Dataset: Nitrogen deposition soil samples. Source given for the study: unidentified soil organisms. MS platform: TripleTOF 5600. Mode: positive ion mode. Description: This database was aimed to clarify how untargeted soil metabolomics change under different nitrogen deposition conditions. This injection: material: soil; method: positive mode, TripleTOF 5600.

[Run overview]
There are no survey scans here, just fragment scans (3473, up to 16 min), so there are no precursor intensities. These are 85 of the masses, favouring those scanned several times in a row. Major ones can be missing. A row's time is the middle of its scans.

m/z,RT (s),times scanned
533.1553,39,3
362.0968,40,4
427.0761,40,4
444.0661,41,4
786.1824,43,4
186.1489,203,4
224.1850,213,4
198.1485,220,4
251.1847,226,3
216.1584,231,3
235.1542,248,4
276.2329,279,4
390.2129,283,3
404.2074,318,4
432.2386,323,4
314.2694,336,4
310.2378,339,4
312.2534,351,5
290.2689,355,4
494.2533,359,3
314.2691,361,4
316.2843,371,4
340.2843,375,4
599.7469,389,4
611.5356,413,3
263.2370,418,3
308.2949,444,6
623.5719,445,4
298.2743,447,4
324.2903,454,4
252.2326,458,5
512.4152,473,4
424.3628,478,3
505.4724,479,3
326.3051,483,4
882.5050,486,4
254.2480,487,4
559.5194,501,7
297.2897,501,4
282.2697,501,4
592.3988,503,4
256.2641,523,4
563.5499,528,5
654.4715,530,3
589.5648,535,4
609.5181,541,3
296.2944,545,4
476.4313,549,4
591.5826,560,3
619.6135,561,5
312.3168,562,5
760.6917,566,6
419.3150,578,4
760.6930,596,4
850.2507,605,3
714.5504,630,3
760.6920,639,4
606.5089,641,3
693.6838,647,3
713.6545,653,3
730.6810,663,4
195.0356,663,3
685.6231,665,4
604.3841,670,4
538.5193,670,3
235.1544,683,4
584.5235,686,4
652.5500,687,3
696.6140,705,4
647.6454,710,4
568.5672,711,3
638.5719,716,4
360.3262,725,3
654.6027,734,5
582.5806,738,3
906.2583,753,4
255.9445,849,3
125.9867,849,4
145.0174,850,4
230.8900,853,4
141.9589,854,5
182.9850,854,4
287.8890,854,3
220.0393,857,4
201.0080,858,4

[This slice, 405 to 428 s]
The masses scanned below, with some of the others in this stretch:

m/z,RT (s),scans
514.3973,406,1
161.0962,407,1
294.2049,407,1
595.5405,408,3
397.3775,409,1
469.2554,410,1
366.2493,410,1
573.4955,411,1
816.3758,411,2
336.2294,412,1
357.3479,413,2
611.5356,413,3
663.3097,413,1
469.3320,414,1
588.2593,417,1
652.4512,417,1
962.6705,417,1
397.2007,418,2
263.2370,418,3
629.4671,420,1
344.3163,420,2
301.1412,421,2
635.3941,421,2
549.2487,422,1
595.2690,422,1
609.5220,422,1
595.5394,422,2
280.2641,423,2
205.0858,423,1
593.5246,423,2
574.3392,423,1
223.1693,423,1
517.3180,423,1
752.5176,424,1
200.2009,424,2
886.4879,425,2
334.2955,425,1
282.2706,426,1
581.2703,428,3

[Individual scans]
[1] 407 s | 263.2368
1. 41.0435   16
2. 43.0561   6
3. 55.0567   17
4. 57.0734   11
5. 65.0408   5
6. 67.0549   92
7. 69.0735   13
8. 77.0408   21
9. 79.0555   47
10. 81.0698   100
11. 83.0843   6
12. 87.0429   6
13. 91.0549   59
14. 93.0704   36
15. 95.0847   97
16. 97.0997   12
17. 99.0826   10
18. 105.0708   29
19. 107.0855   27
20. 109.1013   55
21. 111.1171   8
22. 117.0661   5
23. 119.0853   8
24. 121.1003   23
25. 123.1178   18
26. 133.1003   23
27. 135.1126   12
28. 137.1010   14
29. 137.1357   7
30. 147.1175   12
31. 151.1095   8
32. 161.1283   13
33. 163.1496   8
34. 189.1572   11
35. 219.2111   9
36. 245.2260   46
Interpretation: Fragment formulas: 245.2260 C18H29+, 109.1013 C8H13+, 95.0847 C7H11+, 91.0549 C7H7+, 81.0698 C6H9+, 67.0549 C5H7+. Ion C18H31O+, likely [M+H]+ of C18H30O; structure open. Class: Fatty Acyls.

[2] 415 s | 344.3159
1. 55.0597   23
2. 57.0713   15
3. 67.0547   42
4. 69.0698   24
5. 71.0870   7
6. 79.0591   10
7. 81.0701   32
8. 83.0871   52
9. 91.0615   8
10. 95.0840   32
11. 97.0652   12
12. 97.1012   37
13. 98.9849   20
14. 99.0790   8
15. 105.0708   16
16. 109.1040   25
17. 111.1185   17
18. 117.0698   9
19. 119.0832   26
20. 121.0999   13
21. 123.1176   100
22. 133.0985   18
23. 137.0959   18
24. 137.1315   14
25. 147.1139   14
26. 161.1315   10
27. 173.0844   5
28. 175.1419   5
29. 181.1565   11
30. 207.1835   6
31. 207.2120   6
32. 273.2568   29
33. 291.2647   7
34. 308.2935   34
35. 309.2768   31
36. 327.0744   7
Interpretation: Ion C20H42NO3+, likely [M+H]+ of C20H41NO3; structure open.

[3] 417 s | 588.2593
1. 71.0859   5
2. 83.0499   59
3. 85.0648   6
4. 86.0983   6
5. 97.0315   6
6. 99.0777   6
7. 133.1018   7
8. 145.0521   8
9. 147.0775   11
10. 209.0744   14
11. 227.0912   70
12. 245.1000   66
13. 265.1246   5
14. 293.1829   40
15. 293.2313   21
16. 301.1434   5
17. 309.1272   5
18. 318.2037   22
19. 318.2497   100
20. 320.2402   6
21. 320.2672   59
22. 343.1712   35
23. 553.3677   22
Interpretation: Low-mass fragments fit 133.1018 C10H13+, 83.0499 C5H7O+, 71.0859 C5H11+.

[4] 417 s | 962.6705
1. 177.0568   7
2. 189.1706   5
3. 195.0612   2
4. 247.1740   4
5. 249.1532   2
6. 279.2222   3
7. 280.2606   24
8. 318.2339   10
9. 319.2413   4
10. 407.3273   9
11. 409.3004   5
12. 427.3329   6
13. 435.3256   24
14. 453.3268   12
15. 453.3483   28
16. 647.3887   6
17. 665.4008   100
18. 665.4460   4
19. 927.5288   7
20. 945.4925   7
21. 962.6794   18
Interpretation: A weak lead: PI 42:3, C51H93O13P, [M+NH4]+.

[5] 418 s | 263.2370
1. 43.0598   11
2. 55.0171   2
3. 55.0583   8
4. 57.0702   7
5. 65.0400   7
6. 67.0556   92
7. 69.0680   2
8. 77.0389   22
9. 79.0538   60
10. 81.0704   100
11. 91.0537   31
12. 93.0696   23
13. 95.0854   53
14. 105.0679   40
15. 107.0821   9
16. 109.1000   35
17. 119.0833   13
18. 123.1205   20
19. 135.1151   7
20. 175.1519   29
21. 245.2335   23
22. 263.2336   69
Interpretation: Low-mass fragments fit 95.0854 C7H11+, 93.0696 C7H9+, 91.0537 C7H7+, 81.0704 C6H9+, 79.0538 C6H7+. Possible markers: 91.0537 (benzyl or tropylium).

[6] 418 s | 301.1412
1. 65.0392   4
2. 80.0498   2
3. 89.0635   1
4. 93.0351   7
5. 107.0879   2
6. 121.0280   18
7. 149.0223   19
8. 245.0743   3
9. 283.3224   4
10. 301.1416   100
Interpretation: Fragment formulas: 149.0223 C8H5O3+, 121.0280 C7H5O2+. [M+Na]+ of C16H22O4; a weak lead is Dibutyl phthalate, CCCCOC(=O)c1ccccc1C(=O)OCCCC or something close to it. Class: Benzene and substituted derivatives.
Chance of each structure for C16H22O4 [M+Na]+:
Dibutyl phthalate, CCCCOC(=O)c1ccccc1C(=O)OCCCC 0.30
Diisobutyl phthalate, CC(C)COC(=O)c1ccccc1C(=O)OCC(C)C 0.10
2-Methyl butyl propyl phthalate, CCCOC(=O)c1ccccc1C(=O)OCC(C)CC 0.04
Dibutyl terephthalate, CCCCOC(=O)c1ccc(C(=O)OCCCC)cc1 0.03
Butyl isobutyl phthalate, CCCCOC(=O)c1ccccc1C(=O)OCC(C)C 0.03
something else 0.50

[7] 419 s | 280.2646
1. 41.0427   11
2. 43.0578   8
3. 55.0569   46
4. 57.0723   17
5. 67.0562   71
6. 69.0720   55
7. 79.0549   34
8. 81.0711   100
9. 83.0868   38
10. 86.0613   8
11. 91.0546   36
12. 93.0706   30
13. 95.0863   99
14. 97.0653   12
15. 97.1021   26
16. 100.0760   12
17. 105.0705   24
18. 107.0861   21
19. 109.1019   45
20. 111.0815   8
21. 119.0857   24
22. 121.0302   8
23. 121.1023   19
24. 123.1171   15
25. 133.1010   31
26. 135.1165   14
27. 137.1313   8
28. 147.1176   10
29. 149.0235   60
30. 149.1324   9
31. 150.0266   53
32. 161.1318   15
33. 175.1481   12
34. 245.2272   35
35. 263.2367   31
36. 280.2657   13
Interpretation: Peaks explained: 109.1019 C8H13+, 95.0863 C7H11+. Ion formula C18H34NO+; adduct and structure open.

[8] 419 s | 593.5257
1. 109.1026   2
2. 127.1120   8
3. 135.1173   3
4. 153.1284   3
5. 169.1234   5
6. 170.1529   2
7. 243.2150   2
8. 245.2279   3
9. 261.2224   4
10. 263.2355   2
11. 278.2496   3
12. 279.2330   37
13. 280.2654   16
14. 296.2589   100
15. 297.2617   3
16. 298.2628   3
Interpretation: Candidate ion formulas, none certain: C36H69N2O4+, score 0.64. Under C36H69N2O4+: fragments: 296.2589 C18H34NO2+, 280.2654 C18H34NO+, 279.2330 C18H31O2+.

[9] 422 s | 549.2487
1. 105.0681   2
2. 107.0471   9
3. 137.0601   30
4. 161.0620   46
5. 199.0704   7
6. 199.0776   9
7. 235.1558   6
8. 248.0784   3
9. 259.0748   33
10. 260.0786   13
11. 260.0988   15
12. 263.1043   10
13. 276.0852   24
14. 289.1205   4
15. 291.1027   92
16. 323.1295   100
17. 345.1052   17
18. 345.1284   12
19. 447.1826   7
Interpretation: Fragment formulas: 323.1295 C20H19O4+, 291.1027 C19H15O3+. Likely COc1cc(C2Oc3c(OC)cc(C=CCOC(=O)CC(C)C)cc3C2COC(=O)CC(C)C)ccc1O (C30H38O8, [M+Na]+). Class: 2-arylbenzofuran flavonoids.
Chance of each structure for C30H38O8 [M+Na]+:
COc1cc(C2Oc3c(OC)cc(C=CCOC(=O)CC(C)C)cc3C2COC(=O)CC(C)C)ccc1O 0.72
something else 0.28

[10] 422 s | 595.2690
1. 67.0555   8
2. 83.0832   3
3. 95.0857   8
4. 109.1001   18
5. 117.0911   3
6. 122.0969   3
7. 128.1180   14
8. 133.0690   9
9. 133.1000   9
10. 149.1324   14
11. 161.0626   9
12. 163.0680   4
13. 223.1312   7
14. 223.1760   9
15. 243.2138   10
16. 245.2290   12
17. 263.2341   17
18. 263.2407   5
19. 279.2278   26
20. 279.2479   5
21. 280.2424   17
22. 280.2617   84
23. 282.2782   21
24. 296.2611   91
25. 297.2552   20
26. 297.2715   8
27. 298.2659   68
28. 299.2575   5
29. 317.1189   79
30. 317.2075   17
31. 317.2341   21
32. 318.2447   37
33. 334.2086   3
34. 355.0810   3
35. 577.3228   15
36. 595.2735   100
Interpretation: Comes out with scan 6, and together they fit one molecule, C16H22O4, as [M+Na]+ there and [2M+K]+ here. Without that clue: Low-mass fragments fit 149.1324 C11H17+, 95.0857 C7H11+.

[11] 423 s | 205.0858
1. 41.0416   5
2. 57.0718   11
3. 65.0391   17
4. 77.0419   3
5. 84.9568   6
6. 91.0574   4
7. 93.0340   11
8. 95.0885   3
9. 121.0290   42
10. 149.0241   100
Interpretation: Assigned ions: 149.0241 C8H5O3+, 121.0290 C7H5O2+, 65.0391 C5H5+. Ion formula C12H13O3+; adduct and structure open. Class: Benzene and substituted derivatives.

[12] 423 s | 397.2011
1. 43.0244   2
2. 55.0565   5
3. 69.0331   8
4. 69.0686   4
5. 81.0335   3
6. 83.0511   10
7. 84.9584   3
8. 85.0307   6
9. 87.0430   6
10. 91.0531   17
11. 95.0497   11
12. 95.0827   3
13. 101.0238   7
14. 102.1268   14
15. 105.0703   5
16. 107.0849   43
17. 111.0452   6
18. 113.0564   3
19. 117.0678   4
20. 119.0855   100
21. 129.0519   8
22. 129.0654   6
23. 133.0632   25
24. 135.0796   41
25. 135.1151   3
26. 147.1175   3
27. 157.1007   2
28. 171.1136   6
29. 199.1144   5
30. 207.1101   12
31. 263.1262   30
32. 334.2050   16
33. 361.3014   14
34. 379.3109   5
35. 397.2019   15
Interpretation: Fragments: 135.0796 C9H11O+, 119.0855 C9H11+, 107.0849 C8H11+. Ion formula C24H29O5+; adduct and structure open.
Chance of each structure for C24H30O6 [M+H-H2O]+:
Dimethyldibenzylidene sorbitol, Cc1ccc(C2OC3COC(c4ccc(C)c(C)c4)OC3C(C(O)CO)O2)cc1C 0.21
Cc1ccc(C)c(C2OC3COC(c4cc(C)ccc4C)OC3C(C(O)CO)O2)c1 0.04
something else 0.75

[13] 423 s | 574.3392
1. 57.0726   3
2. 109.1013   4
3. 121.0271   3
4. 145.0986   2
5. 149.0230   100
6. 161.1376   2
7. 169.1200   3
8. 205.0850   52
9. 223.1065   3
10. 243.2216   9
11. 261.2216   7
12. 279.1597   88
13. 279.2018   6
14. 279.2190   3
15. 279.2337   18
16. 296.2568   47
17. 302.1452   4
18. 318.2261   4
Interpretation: Elutes with scan 6, and the two masses fit one molecule, C16H22O4, as [M+Na]+ there and [2M+NH4]+ here. [2M+NH4]+ of C16H22O4; a weak lead is Dibutyl phthalate, CCCCOC(=O)c1ccccc1C(=O)OCCCC or something close to it. Class: Benzene and substituted derivatives. This ion alone may not settle the call.

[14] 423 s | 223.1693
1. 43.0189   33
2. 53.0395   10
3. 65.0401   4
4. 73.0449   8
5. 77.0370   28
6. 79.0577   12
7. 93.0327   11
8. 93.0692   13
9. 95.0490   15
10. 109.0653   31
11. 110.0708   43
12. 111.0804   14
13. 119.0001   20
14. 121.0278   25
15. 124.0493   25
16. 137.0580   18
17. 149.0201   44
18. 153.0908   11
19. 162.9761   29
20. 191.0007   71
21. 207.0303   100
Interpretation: Low-mass fragments fit 109.0653 C7H9O+, 53.0395 C4H5+, 43.0189 C2H3O+.

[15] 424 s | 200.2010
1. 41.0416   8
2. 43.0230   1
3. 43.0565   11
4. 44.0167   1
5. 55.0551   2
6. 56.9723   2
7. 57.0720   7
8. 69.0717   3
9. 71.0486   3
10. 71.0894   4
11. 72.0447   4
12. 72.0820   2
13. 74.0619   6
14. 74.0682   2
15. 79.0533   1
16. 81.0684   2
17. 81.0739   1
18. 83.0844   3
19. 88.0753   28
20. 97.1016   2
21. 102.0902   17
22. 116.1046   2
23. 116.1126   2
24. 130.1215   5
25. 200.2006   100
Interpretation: Ion formula C12H26NO+; adduct and structure open. A better scan would help confirm this.

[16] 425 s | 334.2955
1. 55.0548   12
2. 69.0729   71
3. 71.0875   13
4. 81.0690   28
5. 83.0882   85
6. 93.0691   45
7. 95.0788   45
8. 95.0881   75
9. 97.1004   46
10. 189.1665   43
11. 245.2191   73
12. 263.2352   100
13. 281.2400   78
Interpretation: Peaks explained: 263.2352 C18H31O+, 97.1004 C7H13+, 93.0691 C7H9+. Ion C18H40NO4+, likely [M+NH4]+ of C18H36O4; structure open.

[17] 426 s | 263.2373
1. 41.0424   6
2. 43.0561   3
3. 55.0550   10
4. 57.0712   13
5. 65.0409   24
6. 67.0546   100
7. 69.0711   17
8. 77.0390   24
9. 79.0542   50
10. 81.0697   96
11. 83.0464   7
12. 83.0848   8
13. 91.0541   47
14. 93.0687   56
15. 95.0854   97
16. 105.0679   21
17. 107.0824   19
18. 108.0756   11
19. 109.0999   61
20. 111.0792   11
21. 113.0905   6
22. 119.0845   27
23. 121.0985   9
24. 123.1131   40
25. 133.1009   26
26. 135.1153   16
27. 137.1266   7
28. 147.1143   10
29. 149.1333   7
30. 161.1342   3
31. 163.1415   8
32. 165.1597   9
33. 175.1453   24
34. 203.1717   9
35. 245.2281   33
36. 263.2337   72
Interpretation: Candidate ion formulas, none certain: C18H31O+, score 0.94. Under C18H31O+: peaks explained: 245.2281 C18H29+, 95.0854 C7H11+, 91.0541 C7H7+, 81.0697 C6H9+, 79.0542 C6H7+, 67.0546 C5H7+. Precursor loses H2O to 245.2281.

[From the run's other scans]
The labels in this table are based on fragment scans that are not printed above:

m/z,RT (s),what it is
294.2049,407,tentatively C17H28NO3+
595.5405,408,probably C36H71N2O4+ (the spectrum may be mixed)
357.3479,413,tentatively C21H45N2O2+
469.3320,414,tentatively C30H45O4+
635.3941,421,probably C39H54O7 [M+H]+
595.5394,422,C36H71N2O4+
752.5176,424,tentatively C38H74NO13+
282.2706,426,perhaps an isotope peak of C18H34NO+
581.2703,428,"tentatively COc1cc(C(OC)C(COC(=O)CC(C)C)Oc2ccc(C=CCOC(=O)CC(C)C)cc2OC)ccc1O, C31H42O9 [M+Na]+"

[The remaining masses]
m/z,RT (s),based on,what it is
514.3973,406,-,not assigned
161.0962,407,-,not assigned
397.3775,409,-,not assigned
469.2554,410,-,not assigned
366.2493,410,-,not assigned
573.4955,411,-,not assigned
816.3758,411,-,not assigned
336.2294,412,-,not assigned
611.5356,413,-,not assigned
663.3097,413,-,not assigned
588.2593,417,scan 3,not assigned
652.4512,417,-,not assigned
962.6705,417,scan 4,"tentatively PI 42:3, C51H93O13P [M+NH4]+"
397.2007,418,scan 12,C24H29O5+
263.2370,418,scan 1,probably C18H30O [M+H]+
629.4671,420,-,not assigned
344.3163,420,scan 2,probably C20H41NO3 [M+H]+
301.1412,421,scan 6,"tentatively Dibutyl phthalate or an isomer, C16H22O4 [M+Na]+, usually a lab contaminant"
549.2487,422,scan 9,"likely COc1cc(C2Oc3c(OC)cc(C=CCOC(=O)CC(C)C)cc3C2COC(=O)CC(C)C)ccc1O, C30H38O8 [M+Na]+"
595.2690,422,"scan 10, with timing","probably [2M+K]+ of the molecule that gives 301.1412 (tentatively Dibutyl phthalate or an isomer), usually a lab contaminant"
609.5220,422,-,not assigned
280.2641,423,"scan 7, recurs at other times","C18H34NO+ (perhaps background, or a peak's tail)"
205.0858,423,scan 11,C12H13O3+
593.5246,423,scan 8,not assigned
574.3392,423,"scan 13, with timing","probably [2M+NH4]+ of the molecule that gives 301.1412 (tentatively Dibutyl phthalate or an isomer), usually a lab contaminant"
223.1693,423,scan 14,not assigned
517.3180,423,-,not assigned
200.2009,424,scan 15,probably C12H26NO+
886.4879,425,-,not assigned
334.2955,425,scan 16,probably C18H36O4 [M+NH4]+

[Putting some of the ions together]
- At 421 s, 3 masses probably come from one molecule, tentatively Dibutyl phthalate or an isomer (C16H22O4), usually a lab contaminant: 301.1412 [M+Na]+, 574.3392 [2M+NH4]+ and 595.2690 [2M+K]+.